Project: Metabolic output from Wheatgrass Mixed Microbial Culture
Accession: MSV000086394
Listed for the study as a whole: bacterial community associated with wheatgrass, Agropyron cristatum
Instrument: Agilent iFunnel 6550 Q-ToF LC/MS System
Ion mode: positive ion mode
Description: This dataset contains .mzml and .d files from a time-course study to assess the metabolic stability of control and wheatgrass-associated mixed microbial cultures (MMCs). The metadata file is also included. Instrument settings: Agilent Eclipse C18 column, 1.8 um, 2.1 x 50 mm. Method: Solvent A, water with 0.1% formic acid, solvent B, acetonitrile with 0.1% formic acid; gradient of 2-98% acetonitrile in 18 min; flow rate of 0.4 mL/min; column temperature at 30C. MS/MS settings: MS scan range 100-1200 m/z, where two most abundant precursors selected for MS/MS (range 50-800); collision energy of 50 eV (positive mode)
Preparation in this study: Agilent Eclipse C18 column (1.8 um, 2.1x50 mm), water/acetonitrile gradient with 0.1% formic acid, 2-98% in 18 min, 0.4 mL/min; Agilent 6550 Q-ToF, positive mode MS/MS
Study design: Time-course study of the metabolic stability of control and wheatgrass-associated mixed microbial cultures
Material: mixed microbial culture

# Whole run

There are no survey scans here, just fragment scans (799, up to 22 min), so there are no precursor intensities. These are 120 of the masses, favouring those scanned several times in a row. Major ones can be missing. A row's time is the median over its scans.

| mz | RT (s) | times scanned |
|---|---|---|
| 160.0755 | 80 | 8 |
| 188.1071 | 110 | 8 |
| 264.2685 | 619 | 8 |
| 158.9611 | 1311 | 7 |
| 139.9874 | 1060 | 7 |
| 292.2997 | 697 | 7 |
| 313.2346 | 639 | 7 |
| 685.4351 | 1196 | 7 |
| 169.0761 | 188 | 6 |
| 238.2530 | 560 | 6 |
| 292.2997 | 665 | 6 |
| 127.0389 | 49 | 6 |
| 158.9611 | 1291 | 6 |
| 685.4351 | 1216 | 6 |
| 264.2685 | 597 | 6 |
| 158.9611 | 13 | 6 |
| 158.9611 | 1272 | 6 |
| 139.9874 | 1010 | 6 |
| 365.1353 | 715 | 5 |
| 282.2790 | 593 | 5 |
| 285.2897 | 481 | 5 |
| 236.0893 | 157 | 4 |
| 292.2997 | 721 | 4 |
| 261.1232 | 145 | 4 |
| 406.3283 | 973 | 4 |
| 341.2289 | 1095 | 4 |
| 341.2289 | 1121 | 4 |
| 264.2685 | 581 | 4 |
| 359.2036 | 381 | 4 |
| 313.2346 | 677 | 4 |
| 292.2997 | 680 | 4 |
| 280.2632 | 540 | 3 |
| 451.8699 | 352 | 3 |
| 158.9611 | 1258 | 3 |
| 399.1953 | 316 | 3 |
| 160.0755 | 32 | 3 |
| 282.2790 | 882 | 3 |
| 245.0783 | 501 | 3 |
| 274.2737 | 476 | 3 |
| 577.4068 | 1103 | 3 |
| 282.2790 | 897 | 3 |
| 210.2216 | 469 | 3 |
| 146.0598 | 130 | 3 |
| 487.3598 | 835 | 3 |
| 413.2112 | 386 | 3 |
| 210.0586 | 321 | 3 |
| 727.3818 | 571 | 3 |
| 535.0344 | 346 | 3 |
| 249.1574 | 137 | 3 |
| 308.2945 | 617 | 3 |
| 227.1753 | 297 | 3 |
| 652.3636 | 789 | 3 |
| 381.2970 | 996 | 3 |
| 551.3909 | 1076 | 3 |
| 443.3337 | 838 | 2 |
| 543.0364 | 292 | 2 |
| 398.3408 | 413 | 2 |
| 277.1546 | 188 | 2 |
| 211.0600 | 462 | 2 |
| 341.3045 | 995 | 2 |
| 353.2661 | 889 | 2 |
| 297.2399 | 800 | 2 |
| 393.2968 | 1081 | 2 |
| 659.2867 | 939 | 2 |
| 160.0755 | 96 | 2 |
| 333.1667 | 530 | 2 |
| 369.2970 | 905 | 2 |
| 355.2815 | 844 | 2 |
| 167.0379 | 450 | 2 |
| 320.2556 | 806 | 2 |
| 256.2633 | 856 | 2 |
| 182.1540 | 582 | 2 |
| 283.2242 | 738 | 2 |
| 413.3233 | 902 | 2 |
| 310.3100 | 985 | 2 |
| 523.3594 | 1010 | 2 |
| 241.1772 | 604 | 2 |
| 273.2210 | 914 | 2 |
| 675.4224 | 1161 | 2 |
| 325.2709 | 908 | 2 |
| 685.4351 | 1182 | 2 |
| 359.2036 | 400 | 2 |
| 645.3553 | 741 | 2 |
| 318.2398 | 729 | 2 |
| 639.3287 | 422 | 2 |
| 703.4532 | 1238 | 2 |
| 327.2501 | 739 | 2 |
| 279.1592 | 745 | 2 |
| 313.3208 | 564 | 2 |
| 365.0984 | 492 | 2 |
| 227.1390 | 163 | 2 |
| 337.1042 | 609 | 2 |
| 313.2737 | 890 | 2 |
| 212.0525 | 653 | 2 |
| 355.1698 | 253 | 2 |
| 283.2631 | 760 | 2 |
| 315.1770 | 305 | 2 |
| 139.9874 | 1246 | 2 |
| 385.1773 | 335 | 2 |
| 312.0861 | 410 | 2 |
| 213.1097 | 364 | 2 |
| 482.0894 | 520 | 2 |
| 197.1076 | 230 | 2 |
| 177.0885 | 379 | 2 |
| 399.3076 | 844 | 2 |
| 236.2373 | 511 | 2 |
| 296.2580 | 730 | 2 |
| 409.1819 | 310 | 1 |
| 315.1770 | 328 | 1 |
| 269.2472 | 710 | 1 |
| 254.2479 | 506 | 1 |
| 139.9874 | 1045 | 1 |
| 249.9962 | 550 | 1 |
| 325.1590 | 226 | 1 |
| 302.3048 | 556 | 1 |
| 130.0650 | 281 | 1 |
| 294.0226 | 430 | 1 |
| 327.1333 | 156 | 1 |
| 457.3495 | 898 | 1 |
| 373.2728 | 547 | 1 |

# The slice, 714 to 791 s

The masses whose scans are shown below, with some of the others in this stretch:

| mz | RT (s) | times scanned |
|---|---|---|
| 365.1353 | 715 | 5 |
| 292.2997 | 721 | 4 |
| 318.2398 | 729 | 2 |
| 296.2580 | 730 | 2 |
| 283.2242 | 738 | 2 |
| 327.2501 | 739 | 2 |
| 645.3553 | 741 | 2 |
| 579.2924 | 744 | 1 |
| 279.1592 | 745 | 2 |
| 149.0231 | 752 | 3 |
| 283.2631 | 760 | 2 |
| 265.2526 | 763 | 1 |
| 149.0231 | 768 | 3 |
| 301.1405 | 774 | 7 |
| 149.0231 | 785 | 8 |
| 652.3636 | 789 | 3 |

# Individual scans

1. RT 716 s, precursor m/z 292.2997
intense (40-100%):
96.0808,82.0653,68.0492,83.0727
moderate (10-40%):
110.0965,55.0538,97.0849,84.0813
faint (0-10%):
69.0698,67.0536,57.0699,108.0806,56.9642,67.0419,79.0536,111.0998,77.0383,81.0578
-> Ion C20H38N+, likely [M+H]+ of C20H37N; structure open.
Structure candidates for C20H37N [M+H]+, most likely first: CCCCCCC=CCCCCCCCC1CCN=C1C (in silico) (0.10); none of these (0.90)
Peak assignments: 110.0965 = C7H12N+; 108.0806 = C7H10N+; 96.0808 = C6H10N+; 84.0813 = C5H10N+; 82.0653 = C5H8N+; 79.0536 = C6H7+; 77.0383 = C6H5+; 69.0698 = C5H9+; 68.0492 = C4H6N+; 67.0536 = C5H7+; 57.0699 = C4H9+; 55.0538 = C4H7+

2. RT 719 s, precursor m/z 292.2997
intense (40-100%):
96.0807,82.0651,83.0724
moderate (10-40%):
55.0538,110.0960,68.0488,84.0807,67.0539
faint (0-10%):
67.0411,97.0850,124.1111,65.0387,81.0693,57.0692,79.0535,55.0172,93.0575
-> Ion C20H38N+, likely [M+H]+ of C20H37N; structure open.
Structure candidates for C20H37N [M+H]+, most likely first: CCCCCCC=CCCCCCCCC1CCN=C1C (in silico) (0.10); none of these (0.90)
Peak assignments: 124.1111 = C8H14N+; 110.0960 = C7H12N+; 96.0807 = C6H10N+; 84.0807 = C5H10N+; 82.0651 = C5H8N+; 81.0693 = C6H9+; 79.0535 = C6H7+; 68.0488 = C4H6N+; 67.0539 = C5H7+; 65.0387 = C5H5+; 57.0692 = C4H9+; 55.0538 = C4H7+

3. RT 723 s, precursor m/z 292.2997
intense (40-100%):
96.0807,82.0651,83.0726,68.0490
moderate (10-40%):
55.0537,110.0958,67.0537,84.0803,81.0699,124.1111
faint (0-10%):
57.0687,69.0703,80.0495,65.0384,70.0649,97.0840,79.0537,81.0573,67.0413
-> Ion C20H38N+, likely [M+H]+ of C20H37N; structure open.
Structure candidates for C20H37N [M+H]+, most likely first: CCCCCCC=CCCCCCCCC1CCN=C1C (in silico) (0.10); none of these (0.90)
Peak assignments: 124.1111 = C8H14N+; 110.0958 = C7H12N+; 96.0807 = C6H10N+; 84.0803 = C5H10N+; 82.0651 = C5H8N+; 81.0699 = C6H9+; 80.0495 = C5H6N+; 79.0537 = C6H7+; 70.0649 = C4H8N+; 69.0703 = C5H9+; 68.0490 = C4H6N+; 67.0537 = C5H7+; 65.0384 = C5H5+; 55.0537 = C4H7+

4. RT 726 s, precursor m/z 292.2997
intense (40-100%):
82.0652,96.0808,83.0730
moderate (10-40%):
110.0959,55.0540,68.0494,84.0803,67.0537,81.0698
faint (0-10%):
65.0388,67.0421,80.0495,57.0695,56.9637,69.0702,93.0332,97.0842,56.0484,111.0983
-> Ion C20H38N+, likely [M+H]+ of C20H37N; structure open.
Structure candidates for C20H37N [M+H]+, most likely first: CCCCCCC=CCCCCCCCC1CCN=C1C (in silico) (0.10); none of these (0.90)
Peak assignments: 110.0959 = C7H12N+; 96.0808 = C6H10N+; 84.0803 = C5H10N+; 82.0652 = C5H8N+; 81.0698 = C6H9+; 80.0495 = C5H6N+; 69.0702 = C5H9+; 68.0494 = C4H6N+; 67.0537 = C5H7+; 65.0388 = C5H5+; 57.0695 = C4H9+; 56.0484 = C3H6N+; 55.0540 = C4H7+

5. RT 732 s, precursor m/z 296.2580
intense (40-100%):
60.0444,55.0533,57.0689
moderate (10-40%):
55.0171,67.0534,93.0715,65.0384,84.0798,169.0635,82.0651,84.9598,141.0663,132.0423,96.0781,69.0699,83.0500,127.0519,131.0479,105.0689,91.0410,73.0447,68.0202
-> The ion is C18H34NO2+.
Peak assignments: 105.0689 = C8H9+; 91.0410 = C6H5N+•; 84.0798 = C5H10N+; 83.0500 = C5H7O+; 82.0651 = C5H8N+; 69.0699 = C5H9+; 67.0534 = C5H7+; 65.0384 = C5H5+; 60.0444 = C2H6NO+; 57.0689 = C4H9+; 55.0533 = C4H7+; 55.0171 = C3H3O+

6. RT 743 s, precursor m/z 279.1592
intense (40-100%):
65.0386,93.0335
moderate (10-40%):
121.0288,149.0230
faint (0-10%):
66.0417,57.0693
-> Ion C16H23O4+, likely [M+H]+ of C16H22O4; structure open. Likely class: Benzene and substituted derivatives.
Peak assignments: 149.0230 = C8H5O3+; 121.0288 = C7H5O2+; 93.0335 = C6H5O+; 65.0386 = C5H5+; 57.0693 = C4H9+

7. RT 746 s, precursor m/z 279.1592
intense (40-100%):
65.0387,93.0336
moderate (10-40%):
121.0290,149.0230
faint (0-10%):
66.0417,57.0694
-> Ion C16H23O4+, likely [M+H]+ of C16H22O4; structure open. Likely class: Benzene and substituted derivatives.
Peak assignments: 149.0230 = C8H5O3+; 121.0290 = C7H5O2+; 93.0336 = C6H5O+; 65.0387 = C5H5+; 57.0694 = C4H9+

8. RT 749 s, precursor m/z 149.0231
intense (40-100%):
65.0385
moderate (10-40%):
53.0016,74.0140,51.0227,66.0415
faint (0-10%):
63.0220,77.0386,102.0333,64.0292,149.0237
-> The ion is C8H5O3+.
Peak assignments: 149.0237 = C8H5O3+ (precursor); 77.0386 = C6H5+ loss of C2O3; 65.0385 = C5H5+ loss of C3O3; 63.0220 = C5H3+ loss of C3H2O3; 53.0016 = C3HO+ loss of C5H4O2; 51.0227 = C4H3+ loss of C4H2O3

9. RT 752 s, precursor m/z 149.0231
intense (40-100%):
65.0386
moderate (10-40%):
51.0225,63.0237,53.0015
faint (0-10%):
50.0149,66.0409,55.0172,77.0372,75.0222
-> The ion is C8H5O3+.
Peak assignments: 65.0386 = C5H5+ loss of C3O3; 63.0237 = C5H3+ loss of C3H2O3; 53.0015 = C3HO+ loss of C5H4O2; 51.0225 = C4H3+ loss of C4H2O3

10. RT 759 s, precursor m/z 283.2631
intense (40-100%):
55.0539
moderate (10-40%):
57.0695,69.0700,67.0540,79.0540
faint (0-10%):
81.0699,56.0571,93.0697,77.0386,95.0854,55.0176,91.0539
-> The ion is C18H35O2+. Likely class: Fatty Acyls.
Peak assignments: 95.0854 = C7H11+; 93.0697 = C7H9+; 91.0539 = C7H7+; 81.0699 = C6H9+; 79.0540 = C6H7+; 77.0386 = C6H5+; 69.0700 = C5H9+; 67.0540 = C5H7+; 57.0695 = C4H9+; 55.0539 = C4H7+; 55.0176 = C3H3O+

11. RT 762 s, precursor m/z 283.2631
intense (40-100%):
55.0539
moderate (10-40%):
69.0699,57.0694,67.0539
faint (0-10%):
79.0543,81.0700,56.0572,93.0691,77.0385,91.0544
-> The ion is C18H35O2+. Likely class: Fatty Acyls.
Peak assignments: 93.0691 = C7H9+; 91.0544 = C7H7+; 81.0700 = C6H9+; 79.0543 = C6H7+; 77.0385 = C6H5+; 69.0699 = C5H9+; 67.0539 = C5H7+; 57.0694 = C4H9+; 55.0539 = C4H7+

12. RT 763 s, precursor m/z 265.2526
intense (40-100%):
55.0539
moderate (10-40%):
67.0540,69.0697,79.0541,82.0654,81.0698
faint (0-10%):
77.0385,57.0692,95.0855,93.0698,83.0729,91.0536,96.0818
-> The ion is C18H33O+.
Peak assignments: 95.0855 = C7H11+; 93.0698 = C7H9+; 91.0536 = C7H7+; 81.0698 = C6H9+; 79.0541 = C6H7+; 77.0385 = C6H5+; 69.0697 = C5H9+; 67.0540 = C5H7+; 57.0692 = C4H9+; 55.0539 = C4H7+

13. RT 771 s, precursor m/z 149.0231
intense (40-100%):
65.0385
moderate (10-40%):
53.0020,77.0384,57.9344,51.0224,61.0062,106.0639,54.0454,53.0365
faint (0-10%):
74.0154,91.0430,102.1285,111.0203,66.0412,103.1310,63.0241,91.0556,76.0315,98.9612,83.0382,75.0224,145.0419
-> The ion is C8H5O3+.
Peak assignments: 77.0384 = C6H5+ loss of C2O3; 65.0385 = C5H5+ loss of C3O3; 53.0020 = C3HO+ loss of C5H4O2; 51.0224 = C4H3+ loss of C4H2O3

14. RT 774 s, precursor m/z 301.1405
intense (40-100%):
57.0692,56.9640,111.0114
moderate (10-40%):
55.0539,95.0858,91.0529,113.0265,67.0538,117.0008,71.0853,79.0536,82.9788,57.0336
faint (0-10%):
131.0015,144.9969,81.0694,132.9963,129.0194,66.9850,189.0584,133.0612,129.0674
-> Ion C16H22NaO4+, likely [M+Na]+ of C16H22O4; structure open.
Peak assignments: 133.0612 = C7H10NaO+; 95.0858 = C7H11+; 81.0694 = C6H9+; 79.0536 = C6H7+; 71.0853 = C5H11+; 67.0538 = C5H7+; 57.0692 = C4H9+; 57.0336 = C3H5O+; 55.0539 = C4H7+

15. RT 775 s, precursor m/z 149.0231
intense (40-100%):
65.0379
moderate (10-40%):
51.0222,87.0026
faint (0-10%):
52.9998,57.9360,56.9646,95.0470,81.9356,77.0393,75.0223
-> The ion is C8H5O3+. A better scan would help confirm this.
Peak assignments: 77.0393 = C6H5+ loss of C2O3; 65.0379 = C5H5+ loss of C3O3; 51.0222 = C4H3+ loss of C4H2O3

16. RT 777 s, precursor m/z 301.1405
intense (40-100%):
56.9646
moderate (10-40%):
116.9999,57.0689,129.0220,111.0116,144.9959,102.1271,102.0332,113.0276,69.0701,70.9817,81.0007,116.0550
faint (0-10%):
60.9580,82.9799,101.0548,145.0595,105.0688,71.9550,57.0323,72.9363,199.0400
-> Ion formula probably C16H22NaO4+. A better scan would help confirm this. Much of the strong signal is not assigned to this ion.

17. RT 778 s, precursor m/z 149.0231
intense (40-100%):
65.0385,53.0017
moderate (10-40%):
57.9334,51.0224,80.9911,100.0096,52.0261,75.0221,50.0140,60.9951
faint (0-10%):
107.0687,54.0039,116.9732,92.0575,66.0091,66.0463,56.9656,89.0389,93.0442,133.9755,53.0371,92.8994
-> The ion is C8H5O3+.
Peak assignments: 65.0385 = C5H5+ loss of C3O3; 53.0017 = C3HO+ loss of C5H4O2; 51.0224 = C4H3+ loss of C4H2O3

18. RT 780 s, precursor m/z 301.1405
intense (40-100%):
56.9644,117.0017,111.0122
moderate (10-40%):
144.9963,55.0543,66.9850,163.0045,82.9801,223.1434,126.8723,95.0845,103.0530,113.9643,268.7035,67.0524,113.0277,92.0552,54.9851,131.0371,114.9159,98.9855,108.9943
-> The ion is C16H22NaO4+. A better scan would help confirm this. Much of the strong signal is not assigned to this ion.

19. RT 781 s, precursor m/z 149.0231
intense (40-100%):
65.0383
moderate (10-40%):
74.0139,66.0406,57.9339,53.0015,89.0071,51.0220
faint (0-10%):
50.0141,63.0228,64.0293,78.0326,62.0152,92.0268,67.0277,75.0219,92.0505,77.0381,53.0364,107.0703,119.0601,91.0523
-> The ion is C8H5O3+. A better scan would help confirm this.
Peak assignments: 77.0381 = C6H5+ loss of C2O3; 65.0383 = C5H5+ loss of C3O3; 63.0228 = C5H3+ loss of C3H2O3; 53.0015 = C3HO+ loss of C5H4O2; 51.0220 = C4H3+ loss of C4H2O3

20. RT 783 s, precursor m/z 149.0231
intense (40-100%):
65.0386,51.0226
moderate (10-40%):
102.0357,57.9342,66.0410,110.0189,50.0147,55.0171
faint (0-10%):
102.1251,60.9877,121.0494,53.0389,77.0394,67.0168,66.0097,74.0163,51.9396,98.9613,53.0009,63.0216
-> The ion is C8H5O3+.
Peak assignments: 77.0394 = C6H5+ loss of C2O3; 67.0168 = C4H3O+ loss of C4H2O2; 65.0386 = C5H5+ loss of C3O3; 51.0226 = C4H3+ loss of C4H2O3; 50.0147 = C4H2+•

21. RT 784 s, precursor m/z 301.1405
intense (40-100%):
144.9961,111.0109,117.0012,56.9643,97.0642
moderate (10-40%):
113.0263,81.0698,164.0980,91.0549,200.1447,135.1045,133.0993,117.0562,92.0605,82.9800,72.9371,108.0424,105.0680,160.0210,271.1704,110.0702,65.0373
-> Ion formula probably C16H22NaO4+. A better scan would help confirm this. Much of the strong signal is not assigned to this ion.

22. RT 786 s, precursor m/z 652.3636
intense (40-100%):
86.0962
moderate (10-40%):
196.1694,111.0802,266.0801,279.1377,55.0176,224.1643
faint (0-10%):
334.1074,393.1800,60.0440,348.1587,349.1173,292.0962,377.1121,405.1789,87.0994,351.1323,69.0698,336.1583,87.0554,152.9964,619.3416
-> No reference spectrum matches. No formula scored well. By mass alone: 111.0802 C7H11O+, 86.0962 C5H12N+, 69.0698 C5H9+, 60.0440 C2H6NO+, 55.0176 C3H3O+. Commonly read as 86.0962 (leucine or isoleucine immonium), though other structures fit.

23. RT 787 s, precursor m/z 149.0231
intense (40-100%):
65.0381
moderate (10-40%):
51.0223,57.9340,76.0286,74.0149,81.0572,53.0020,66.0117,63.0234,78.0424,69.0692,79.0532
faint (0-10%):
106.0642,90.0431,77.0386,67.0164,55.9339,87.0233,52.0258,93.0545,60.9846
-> The ion is C8H5O3+.
Peak assignments: 77.0386 = C6H5+ loss of C2O3; 65.0381 = C5H5+ loss of C3O3; 63.0234 = C5H3+ loss of C3H2O3; 53.0020 = C3HO+ loss of C5H4O2; 51.0223 = C4H3+ loss of C4H2O3

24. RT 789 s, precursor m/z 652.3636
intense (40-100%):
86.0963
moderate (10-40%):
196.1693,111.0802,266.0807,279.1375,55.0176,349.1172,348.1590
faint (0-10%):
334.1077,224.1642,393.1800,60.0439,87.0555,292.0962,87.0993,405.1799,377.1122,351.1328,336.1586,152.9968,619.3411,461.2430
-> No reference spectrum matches. No formula scored well. By mass alone: 111.0802 C7H11O+, 87.0555 C3H7N2O+, 86.0963 C5H12N+, 60.0439 C2H6NO+, 55.0176 C3H3O+. Commonly read as 86.0963 (leucine or isoleucine immonium), though other structures fit.

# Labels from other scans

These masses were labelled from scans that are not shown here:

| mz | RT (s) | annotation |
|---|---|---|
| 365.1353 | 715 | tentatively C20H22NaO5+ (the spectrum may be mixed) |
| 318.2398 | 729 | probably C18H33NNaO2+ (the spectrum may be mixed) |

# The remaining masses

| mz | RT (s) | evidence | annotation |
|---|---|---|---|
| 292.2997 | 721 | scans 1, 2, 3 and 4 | probably C20H37N [M+H]+ |
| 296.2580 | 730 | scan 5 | C18H34NO2+ |
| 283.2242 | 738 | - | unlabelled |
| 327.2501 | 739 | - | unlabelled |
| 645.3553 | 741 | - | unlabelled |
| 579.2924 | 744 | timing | probably [2M+Na]+ of the molecule that gives 279.1592 (C16H22O4) |
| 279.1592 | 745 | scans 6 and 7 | probably C16H22O4 [M+H]+ |
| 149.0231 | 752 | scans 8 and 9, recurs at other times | C8H5O3+ (perhaps background, or a peak's tail) |
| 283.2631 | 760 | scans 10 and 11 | C18H35O2+ |
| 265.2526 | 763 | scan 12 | C18H33O+ |
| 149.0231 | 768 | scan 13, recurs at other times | C8H5O3+ (perhaps background, or a peak's tail) |
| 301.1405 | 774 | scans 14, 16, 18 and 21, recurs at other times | probably C16H22O4 [M+Na]+ (perhaps background, or a peak's tail) |
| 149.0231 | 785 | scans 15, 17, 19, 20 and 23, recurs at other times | probably C8H5O3+ (perhaps background, or a peak's tail) |
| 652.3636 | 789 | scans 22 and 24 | unlabelled |

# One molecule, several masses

- At 745 s, 2 masses probably come from one molecule, C16H22O4: 279.1592 [M+H]+ and 579.2924 [2M+Na]+.